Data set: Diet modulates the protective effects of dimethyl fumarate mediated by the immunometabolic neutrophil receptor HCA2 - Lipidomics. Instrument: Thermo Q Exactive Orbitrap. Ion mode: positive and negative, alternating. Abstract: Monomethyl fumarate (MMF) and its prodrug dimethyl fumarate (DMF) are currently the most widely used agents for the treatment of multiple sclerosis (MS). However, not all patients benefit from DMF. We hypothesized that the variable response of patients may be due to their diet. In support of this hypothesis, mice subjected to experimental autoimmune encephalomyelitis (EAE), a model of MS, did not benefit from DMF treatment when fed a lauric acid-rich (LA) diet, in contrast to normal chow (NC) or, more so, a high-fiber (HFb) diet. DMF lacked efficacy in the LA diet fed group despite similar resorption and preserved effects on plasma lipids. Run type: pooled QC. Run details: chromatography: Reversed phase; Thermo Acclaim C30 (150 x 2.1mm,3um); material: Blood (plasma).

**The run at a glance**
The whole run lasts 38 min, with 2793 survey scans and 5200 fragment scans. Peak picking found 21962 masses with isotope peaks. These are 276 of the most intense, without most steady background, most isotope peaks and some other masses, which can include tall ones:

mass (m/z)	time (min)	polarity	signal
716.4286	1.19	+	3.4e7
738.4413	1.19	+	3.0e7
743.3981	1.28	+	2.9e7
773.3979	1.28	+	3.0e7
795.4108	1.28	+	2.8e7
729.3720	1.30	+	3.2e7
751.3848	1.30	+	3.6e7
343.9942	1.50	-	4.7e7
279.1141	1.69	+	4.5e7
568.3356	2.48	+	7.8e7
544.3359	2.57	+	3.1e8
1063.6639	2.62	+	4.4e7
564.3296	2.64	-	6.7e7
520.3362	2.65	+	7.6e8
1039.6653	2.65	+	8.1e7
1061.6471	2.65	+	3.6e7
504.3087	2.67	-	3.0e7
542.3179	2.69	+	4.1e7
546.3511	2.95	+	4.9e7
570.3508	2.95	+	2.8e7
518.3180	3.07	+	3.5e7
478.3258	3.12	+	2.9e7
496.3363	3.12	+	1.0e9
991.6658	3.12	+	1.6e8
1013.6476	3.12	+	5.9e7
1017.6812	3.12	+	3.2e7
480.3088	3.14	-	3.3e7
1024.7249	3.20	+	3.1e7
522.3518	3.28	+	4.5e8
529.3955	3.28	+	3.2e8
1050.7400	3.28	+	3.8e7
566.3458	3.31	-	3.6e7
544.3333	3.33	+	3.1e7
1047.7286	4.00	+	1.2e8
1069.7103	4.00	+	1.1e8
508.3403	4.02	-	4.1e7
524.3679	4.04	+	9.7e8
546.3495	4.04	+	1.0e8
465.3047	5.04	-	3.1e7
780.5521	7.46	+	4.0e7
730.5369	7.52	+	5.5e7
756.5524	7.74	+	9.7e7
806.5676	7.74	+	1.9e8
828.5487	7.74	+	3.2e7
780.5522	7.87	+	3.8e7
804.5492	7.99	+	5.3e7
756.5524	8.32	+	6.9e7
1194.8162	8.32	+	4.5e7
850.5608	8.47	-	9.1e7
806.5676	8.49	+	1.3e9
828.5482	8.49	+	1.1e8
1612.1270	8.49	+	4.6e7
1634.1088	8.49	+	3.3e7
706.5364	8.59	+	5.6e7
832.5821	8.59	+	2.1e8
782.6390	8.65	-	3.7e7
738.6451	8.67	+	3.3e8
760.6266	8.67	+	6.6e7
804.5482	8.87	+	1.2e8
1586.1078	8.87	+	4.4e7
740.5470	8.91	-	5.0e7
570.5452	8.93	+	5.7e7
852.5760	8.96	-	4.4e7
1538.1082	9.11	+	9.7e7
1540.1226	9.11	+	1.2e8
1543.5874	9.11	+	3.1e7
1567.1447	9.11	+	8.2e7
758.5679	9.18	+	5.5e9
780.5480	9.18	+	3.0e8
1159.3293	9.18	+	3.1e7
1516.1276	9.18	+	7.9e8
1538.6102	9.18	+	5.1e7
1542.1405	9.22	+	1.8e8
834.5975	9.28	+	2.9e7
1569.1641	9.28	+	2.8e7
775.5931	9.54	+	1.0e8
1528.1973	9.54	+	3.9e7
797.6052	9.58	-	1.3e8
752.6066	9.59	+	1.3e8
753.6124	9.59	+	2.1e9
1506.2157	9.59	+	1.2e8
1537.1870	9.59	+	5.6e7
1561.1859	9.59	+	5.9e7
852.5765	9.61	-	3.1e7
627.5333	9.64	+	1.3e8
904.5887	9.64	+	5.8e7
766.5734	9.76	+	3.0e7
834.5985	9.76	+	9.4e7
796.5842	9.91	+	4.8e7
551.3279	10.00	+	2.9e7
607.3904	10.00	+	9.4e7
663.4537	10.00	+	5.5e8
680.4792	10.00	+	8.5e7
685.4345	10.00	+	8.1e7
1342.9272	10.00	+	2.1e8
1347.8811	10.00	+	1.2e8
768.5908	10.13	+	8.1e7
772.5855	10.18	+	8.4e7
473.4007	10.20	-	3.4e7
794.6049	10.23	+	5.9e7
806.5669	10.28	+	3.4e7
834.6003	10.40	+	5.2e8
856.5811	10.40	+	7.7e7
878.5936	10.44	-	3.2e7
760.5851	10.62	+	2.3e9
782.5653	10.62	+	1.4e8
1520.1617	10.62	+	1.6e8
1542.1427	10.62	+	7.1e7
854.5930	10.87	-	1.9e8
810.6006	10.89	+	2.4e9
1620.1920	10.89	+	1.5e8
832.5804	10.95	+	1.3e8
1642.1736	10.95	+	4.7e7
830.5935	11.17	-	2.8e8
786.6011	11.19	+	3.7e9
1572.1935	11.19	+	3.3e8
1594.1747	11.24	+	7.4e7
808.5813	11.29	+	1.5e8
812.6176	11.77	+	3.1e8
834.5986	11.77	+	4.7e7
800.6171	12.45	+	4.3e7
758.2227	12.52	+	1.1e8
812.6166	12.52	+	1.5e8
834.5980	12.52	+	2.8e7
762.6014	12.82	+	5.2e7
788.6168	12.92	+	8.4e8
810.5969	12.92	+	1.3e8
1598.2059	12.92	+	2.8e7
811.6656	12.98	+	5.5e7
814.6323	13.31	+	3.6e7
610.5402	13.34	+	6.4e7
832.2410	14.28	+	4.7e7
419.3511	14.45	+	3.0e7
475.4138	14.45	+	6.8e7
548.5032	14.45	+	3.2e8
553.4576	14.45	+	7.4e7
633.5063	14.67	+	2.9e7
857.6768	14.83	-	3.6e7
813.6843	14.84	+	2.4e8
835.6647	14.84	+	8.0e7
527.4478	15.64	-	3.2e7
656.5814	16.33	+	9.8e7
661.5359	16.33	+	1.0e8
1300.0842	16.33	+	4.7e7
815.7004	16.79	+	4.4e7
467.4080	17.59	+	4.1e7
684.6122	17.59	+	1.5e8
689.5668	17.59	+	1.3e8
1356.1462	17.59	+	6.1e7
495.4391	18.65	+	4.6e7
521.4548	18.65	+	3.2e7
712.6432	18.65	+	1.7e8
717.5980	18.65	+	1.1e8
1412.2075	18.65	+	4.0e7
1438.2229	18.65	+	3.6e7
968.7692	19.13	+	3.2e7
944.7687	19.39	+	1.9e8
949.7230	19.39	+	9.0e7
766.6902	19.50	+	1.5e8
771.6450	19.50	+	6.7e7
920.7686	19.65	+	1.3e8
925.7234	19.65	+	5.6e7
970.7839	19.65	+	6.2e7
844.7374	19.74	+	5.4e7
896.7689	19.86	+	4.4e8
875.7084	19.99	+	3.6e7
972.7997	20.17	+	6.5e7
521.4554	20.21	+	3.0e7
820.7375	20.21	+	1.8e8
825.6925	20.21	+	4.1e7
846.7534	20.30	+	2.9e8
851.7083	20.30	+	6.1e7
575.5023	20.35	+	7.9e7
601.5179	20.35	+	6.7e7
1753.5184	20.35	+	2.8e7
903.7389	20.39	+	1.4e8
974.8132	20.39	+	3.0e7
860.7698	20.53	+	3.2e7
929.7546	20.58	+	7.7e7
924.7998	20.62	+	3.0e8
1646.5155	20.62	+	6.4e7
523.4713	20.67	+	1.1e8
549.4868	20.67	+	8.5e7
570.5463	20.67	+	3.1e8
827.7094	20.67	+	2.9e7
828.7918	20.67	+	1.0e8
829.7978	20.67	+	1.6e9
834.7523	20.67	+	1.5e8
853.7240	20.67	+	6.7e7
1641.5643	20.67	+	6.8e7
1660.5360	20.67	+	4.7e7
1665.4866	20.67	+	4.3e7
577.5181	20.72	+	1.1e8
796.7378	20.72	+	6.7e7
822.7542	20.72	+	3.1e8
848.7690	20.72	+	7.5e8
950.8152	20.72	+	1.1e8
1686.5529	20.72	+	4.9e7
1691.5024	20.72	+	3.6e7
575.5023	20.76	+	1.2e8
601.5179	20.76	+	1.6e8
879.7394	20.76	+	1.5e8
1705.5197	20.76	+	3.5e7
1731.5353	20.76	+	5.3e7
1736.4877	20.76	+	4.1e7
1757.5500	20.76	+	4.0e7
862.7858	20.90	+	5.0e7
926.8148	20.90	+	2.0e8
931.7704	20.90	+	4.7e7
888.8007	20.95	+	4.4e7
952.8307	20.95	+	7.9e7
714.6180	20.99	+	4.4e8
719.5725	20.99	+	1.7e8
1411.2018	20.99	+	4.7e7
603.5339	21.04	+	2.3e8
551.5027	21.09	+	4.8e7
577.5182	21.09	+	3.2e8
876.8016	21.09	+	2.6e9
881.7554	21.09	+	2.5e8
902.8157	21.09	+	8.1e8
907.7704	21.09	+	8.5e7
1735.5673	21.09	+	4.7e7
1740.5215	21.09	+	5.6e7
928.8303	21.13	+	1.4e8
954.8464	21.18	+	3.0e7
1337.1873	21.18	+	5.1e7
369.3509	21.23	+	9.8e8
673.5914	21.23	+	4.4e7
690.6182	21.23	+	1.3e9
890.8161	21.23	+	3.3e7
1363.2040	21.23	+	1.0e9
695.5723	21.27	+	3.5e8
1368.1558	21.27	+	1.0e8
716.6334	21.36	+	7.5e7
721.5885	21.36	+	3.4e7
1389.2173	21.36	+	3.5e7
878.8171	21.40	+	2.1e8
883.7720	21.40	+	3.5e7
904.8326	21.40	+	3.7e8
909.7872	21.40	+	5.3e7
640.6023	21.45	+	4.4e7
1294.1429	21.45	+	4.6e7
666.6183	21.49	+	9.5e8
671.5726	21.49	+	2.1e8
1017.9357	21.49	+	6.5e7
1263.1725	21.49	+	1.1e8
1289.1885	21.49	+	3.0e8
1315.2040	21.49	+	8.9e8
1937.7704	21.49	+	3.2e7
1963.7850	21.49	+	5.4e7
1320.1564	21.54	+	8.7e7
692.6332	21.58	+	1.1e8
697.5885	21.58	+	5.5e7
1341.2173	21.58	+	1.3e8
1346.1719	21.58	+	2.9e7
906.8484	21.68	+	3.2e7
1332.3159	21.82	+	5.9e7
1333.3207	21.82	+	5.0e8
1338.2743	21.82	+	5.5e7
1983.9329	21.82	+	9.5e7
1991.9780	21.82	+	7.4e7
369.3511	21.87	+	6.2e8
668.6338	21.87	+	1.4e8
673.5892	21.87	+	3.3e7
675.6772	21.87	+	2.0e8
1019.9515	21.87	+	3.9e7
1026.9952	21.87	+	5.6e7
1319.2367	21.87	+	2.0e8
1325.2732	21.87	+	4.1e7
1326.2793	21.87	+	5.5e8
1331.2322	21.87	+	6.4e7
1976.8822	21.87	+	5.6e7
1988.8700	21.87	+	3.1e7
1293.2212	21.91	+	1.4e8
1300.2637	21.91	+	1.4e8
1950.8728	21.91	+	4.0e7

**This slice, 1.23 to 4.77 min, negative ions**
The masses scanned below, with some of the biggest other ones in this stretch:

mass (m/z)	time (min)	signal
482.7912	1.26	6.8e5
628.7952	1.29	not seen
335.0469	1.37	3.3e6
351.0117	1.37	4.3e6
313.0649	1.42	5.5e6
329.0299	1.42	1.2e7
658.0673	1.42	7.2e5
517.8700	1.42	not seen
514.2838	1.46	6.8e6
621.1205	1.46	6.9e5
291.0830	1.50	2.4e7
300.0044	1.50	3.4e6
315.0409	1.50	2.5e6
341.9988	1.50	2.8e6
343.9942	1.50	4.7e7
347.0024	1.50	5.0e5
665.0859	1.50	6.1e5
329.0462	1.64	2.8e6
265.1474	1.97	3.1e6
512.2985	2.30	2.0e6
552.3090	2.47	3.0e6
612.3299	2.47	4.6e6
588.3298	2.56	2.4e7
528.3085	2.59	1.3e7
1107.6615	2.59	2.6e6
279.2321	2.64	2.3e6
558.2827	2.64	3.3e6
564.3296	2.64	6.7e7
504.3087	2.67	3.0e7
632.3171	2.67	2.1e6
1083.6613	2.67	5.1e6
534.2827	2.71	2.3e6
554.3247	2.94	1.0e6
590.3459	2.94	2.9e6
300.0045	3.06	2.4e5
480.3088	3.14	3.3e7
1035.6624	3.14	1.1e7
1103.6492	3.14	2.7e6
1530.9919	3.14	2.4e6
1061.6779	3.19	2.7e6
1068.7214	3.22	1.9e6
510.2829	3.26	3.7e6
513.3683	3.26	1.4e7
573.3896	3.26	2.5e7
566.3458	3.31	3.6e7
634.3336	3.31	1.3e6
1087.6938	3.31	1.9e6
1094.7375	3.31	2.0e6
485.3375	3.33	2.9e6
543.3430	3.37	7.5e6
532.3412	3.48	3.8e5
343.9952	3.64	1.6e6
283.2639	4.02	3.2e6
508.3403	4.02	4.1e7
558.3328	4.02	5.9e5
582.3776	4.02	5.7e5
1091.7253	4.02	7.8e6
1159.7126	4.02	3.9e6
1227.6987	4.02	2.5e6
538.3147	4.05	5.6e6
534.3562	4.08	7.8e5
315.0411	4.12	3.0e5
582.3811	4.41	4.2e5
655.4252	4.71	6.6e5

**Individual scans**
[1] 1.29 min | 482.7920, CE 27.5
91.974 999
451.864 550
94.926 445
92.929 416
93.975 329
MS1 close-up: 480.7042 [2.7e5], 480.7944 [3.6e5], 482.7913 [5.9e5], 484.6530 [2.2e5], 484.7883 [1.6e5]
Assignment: Likely inorganic or metal-containing ion. Estimated probability 0.65.

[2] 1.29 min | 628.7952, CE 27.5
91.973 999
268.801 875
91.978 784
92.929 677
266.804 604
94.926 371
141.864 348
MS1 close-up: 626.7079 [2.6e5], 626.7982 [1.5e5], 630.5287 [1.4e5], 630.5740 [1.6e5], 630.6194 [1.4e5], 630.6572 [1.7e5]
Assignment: Likely inorganic or metal-containing ion. Estimated probability 0.65.

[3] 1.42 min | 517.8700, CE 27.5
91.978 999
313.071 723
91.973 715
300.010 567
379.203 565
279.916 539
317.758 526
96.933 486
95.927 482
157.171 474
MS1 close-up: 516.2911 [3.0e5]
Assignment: Likely inorganic or metal-containing ion. Estimated probability 0.65.

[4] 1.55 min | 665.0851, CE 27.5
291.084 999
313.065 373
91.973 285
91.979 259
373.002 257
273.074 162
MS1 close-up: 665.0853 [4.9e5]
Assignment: Formula candidates: C27H26N2O14PS- 0.10.

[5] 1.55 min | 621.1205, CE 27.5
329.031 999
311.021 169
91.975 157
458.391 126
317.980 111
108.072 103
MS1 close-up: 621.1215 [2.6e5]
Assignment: Formula candidates: C24H30O17P- 0.21.

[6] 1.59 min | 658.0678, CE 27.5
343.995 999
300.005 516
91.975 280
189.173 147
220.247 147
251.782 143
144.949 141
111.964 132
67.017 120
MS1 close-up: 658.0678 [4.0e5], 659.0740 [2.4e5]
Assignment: No confident match or formula.

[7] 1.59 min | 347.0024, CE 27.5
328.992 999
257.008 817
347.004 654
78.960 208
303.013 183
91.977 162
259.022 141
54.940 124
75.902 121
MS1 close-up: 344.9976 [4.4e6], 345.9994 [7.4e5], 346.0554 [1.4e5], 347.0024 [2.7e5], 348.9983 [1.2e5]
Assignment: Best formula C8H13O13P as [M-H]-; not identified further.
Peak assignments:
  m/z 78.960 O3P-
  m/z 257.008 C6H10O9P- loss of C2H2O4
  m/z 259.022 C6H12O9P- loss of C2O4
  m/z 303.013 C7H12O11P- loss of CO2
  m/z 328.992 C8H10O12P- loss of H2O
  m/z 347.004 C8H12O13P- (precursor)

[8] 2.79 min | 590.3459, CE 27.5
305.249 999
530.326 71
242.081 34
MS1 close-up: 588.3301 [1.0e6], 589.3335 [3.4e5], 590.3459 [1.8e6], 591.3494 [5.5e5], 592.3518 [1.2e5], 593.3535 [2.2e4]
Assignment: C29H53NO9P-; most likely C28H52NO7P as [M+HCOO]-. No structure assigned. Estimated probability 0.98. Likely class: Glycerophospholipids.
Peak assignments:
  m/z 305.249 C20H33O2-
  m/z 530.326 C27H49NO7P- loss of C2H4O2

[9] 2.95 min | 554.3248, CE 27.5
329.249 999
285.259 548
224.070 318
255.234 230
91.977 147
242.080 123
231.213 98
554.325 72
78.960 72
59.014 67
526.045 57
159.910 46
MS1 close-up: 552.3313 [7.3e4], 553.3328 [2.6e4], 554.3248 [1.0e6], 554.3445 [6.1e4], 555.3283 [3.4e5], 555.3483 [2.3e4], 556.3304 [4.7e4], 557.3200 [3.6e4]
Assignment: The ion is C29H49NO7P-. Estimated probability 0.92. Likely class: Glycerophospholipids.
Peak assignments:
  m/z 59.014 C2H3O2-
  m/z 78.960 O3P-
  m/z 224.070 C7H15NO5P-
  m/z 231.213 C17H27-
  m/z 242.080 C7H17NO6P-
  m/z 255.234 C16H31O2-
  m/z 285.259 C21H33-
  m/z 329.249 C22H33O2-
  m/z 554.325 C29H49NO7P- (precursor)

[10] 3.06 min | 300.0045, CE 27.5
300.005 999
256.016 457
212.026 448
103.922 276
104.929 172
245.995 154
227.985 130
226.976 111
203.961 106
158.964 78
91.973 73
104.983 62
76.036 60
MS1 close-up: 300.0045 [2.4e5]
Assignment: Likely inorganic or metal-containing ion. Estimated probability 0.80.

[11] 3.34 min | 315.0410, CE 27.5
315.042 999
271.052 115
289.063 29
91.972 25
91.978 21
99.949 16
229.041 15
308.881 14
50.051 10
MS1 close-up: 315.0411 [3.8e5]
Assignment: Formula candidates: C12H13Cl2N4O2- 0.08. Neutral losses: CO2 to 271.052, C3H2O3 to 229.041.

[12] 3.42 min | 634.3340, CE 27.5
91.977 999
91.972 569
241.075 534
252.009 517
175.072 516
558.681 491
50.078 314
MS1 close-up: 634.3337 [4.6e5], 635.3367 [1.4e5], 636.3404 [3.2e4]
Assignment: The ion is C28H54NNaO11P-. Another ion of the same compound would help confirm this. Some main peaks are unassigned, so the spectrum may be mixed.

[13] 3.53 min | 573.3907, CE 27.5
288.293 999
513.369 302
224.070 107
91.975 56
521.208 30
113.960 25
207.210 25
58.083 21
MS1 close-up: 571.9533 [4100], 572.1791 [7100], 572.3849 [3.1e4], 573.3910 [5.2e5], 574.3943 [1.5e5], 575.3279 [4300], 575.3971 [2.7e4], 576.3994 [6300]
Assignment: Formula candidates: C33H53N2O6- 0.32. Neutral losses: C2H4O2 to 513.369.

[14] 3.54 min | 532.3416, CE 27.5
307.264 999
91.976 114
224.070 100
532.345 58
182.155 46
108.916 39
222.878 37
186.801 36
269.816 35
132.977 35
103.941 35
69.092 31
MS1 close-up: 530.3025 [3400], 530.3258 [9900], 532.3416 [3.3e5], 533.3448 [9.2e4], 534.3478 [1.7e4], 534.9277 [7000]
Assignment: C27H51NO7P-; most likely C27H52NO7P as [M-H]-. No structure assigned. Estimated probability 0.82. Likely class: Glycerophospholipids.
Chance of each structure for C27H52NO7P [M-H]-:
  CCCCCC=CCC=CCCCCCCCCCC(=O)OCC(O)COP(=O)(O)OCCN(C)C (in silico), p=0.20
  other, p=0.80
Peak assignments:
  m/z 182.155 C11H20NO-
  m/z 224.070 C7H15NO5P-
  m/z 307.264 C20H35O2-
  m/z 532.345 C27H51NO7P- (precursor)

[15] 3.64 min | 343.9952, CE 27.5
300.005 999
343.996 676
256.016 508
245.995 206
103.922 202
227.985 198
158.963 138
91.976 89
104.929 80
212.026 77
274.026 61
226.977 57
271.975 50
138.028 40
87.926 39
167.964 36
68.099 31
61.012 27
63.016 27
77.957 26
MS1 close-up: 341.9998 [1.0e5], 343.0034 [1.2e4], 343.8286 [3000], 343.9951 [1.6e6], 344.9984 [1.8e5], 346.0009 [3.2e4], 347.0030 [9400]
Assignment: Neutral losses: CO2 to 300.005.

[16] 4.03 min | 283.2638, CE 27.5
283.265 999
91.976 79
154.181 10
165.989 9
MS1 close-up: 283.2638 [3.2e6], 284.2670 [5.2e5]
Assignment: The ion is C18H35O2-.

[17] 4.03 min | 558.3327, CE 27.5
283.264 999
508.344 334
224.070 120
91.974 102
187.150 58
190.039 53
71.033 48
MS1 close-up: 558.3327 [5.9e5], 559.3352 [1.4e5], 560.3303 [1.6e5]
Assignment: Probably LPC 18:0, C26H54NO7P, as [M+Cl]-. Estimated probability 0.85.
Peak assignments:
  m/z 187.150 C14H19-
  m/z 283.264 C18H35O2-

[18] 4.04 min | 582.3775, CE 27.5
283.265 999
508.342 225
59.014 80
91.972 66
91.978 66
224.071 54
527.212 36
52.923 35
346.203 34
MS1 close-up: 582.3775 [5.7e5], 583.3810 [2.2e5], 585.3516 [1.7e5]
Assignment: Probably LPC 18:0, C26H54NO7P, as [M+CH3COO]-. Estimated probability 0.76.
Peak assignments:
  m/z 59.014 C2H3O2-
  m/z 224.071 C7H15NO5P-
  m/z 283.265 C18H35O2-
  m/z 508.342 C25H51NO7P- loss of C3H6O2

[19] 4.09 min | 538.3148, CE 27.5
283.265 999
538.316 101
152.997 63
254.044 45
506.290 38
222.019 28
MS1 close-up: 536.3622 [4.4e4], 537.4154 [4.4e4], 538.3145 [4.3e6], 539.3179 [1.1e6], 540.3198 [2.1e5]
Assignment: C25H49NO9P-; most likely C25H50NO9P as [M-H]-. No structure assigned. Estimated probability 0.93. Likely class: Glycerophospholipids.
Chance of each structure for C25H50NO9P [M-H]-:
  CCCCCCCCCCCCCCCCCC(=O)OCC(O)COP(=O)(O)OCC(N)C(=O)OC, p=0.22
  CCCCCCCCCCCCCCCCCC(=O)OCC(COP(=O)(O)OCC(N)C(=O)O)OC, p=0.05
  other, p=0.73
Peak assignments:
  m/z 152.997 C3H6O5P-
  m/z 254.044 C7H13NO7P-
  m/z 283.265 C18H35O2-
  m/z 538.316 C25H49NO9P- (precursor)

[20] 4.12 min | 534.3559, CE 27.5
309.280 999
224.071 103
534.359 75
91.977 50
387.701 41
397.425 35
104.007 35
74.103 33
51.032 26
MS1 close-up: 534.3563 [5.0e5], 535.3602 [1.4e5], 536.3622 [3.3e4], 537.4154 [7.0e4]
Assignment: C27H53NO7P-; most likely C27H54NO7P as [M-H]-. No structure assigned. Estimated probability 0.82.
Chance of each structure for C27H54NO7P [M-H]-:
  CCCCCCCCC=CCCCCCCCCCC(=O)OCC(O)COP(=O)(O)OCCN(C)C (in silico), p=0.13
  CC(=CC(=O)OCC(O)COP(=O)(O)OCCN(C)C)CCCC(C)CCCC(C)CCCC(C)C (in silico), p=0.04
  other, p=0.83
Peak assignments:
  m/z 224.071 C7H15NO5P-
  m/z 309.280 C20H37O2-
  m/z 534.359 C27H53NO7P- (precursor)

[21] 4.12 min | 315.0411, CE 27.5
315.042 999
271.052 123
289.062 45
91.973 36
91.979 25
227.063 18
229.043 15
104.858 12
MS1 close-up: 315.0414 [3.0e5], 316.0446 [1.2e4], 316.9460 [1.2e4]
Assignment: Neutral losses: CO2 to 271.052, C3H2O3 to 229.043.

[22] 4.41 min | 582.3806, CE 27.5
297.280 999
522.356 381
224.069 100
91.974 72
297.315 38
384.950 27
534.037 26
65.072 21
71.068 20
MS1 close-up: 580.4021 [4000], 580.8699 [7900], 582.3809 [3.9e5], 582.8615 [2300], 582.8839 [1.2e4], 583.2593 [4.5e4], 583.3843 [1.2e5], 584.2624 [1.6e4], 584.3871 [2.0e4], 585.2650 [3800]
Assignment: Probably LPC 19:0, C27H56NO7P, as [M+HCOO]-. Estimated probability 0.72.
Peak assignments:
  m/z 224.069 C7H15NO5P-
  m/z 297.280 C19H37O2-
  m/z 522.356 C26H53NO7P- loss of C2H4O2

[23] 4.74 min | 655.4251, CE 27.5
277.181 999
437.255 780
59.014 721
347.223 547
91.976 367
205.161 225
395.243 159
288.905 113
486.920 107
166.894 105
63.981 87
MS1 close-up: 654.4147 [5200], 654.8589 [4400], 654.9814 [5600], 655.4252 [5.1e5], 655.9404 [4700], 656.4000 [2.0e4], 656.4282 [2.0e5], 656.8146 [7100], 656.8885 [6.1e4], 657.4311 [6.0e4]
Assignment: [M-H]- of C39H60O8; a weak lead is CC(C)(C)c1cc(CCC(=O)OCC(CO)(CO)COC(=O)CCc2cc(C(C)(C)C)c(O)c(C(C)(C)C)c2)cc(C(C)(C)C)c1O or something close to it. Estimated probability 0.53. Likely class: Benzene and substituted derivatives.
Chance of each structure for C39H60O8 [M-H]-:
  CC(C)(C)c1cc(CCC(=O)OCC(CO)(CO)COC(=O)CCc2cc(C(C)(C)C)c(O)c(C(C)(C)C)c2)cc(C(C)(C)C)c1O, p=0.42
  other, p=0.58
Peak assignments:
  m/z 59.014 C2H3O2-
  m/z 205.161 C14H21O-
  m/z 277.181 C17H25O3-
  m/z 347.223 C21H31O4-
  m/z 395.243 C22H35O6-
  m/z 437.255 C24H37O7-

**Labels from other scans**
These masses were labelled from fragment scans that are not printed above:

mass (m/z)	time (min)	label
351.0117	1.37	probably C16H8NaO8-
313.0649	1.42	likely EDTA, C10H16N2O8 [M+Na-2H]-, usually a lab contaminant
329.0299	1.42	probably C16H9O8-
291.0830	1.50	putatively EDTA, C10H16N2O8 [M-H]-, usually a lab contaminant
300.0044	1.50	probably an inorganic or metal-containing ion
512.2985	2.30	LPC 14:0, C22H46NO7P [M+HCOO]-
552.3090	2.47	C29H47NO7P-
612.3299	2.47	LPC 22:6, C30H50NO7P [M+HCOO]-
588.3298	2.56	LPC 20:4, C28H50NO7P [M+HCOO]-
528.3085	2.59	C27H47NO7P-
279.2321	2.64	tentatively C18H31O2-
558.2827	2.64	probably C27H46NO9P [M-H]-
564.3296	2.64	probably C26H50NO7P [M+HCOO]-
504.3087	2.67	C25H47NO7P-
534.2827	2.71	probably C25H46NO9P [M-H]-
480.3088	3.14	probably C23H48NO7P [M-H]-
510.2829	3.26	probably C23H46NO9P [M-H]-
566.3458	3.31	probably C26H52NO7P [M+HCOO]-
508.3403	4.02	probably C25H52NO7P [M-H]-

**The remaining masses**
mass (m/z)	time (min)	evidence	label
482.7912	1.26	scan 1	probably an inorganic or metal-containing ion
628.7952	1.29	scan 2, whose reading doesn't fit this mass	unassigned
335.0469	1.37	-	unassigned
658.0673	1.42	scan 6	unassigned
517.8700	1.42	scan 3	probably an inorganic or metal-containing ion (not in the survey scan, so doubtful)
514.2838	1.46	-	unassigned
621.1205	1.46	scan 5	unassigned
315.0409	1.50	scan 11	unassigned
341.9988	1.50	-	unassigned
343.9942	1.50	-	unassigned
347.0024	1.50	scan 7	probably C8H13O13P [M-H]-
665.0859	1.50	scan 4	unassigned
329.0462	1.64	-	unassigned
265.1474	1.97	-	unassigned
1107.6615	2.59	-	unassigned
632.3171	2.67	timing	probably [M+HCOO+HCOONa]- of the molecule that gives 564.3296 (C26H50NO7P)
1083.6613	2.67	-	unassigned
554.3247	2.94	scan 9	C29H49NO7P-
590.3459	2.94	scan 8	probably C28H52NO7P [M+HCOO]-
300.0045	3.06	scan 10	probably an inorganic or metal-containing ion
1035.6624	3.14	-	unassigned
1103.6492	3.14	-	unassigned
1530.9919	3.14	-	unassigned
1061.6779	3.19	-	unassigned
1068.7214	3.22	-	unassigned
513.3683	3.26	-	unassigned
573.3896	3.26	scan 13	unassigned
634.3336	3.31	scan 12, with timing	probably [M+HCOO+HCOONa]- of the molecule that gives 566.3458 (C26H52NO7P)
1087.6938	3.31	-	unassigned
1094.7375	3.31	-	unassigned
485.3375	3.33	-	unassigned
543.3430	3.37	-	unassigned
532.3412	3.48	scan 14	probably C27H52NO7P [M-H]-
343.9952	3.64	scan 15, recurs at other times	unassigned (perhaps background, or a peak's tail)
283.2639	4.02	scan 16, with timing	C18H35O2-, probably an in-source fragment of the molecule that gives 538.3147 (C25H50NO9P)
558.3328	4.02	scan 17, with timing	probably [M+Cl]- of the molecule that gives 582.3776 (likely LPC 18:0)
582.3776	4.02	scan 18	likely LPC 18:0, C26H54NO7P [M+CH3COO]-
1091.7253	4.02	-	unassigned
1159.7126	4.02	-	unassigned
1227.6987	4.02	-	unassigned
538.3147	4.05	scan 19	probably C25H50NO9P [M-H]-
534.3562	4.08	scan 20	probably C27H54NO7P [M-H]-
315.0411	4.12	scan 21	unassigned
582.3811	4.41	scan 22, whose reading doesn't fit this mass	unassigned
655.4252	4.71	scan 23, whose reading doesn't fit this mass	unassigned

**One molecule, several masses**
- At 2.64 min, 2 masses probably come from one molecule, C26H50NO7P: 564.3296 [M+HCOO]- and 632.3171 [M+HCOO+HCOONa]-.
- At 3.31 min, 2 masses probably come from one molecule, C26H52NO7P: 566.3458 [M+HCOO]- and 634.3336 [M+HCOO+HCOONa]-.
- At 4.02 min, 2 masses probably come from one molecule, likely LPC 18:0 (C26H54NO7P): 582.3776 [M+CH3COO]- and 558.3328 [M+Cl]-.
- At 4.05 min, 2 masses probably come from one molecule, C25H50NO9P: 538.3147 [M-H]- and 283.2639 fragment.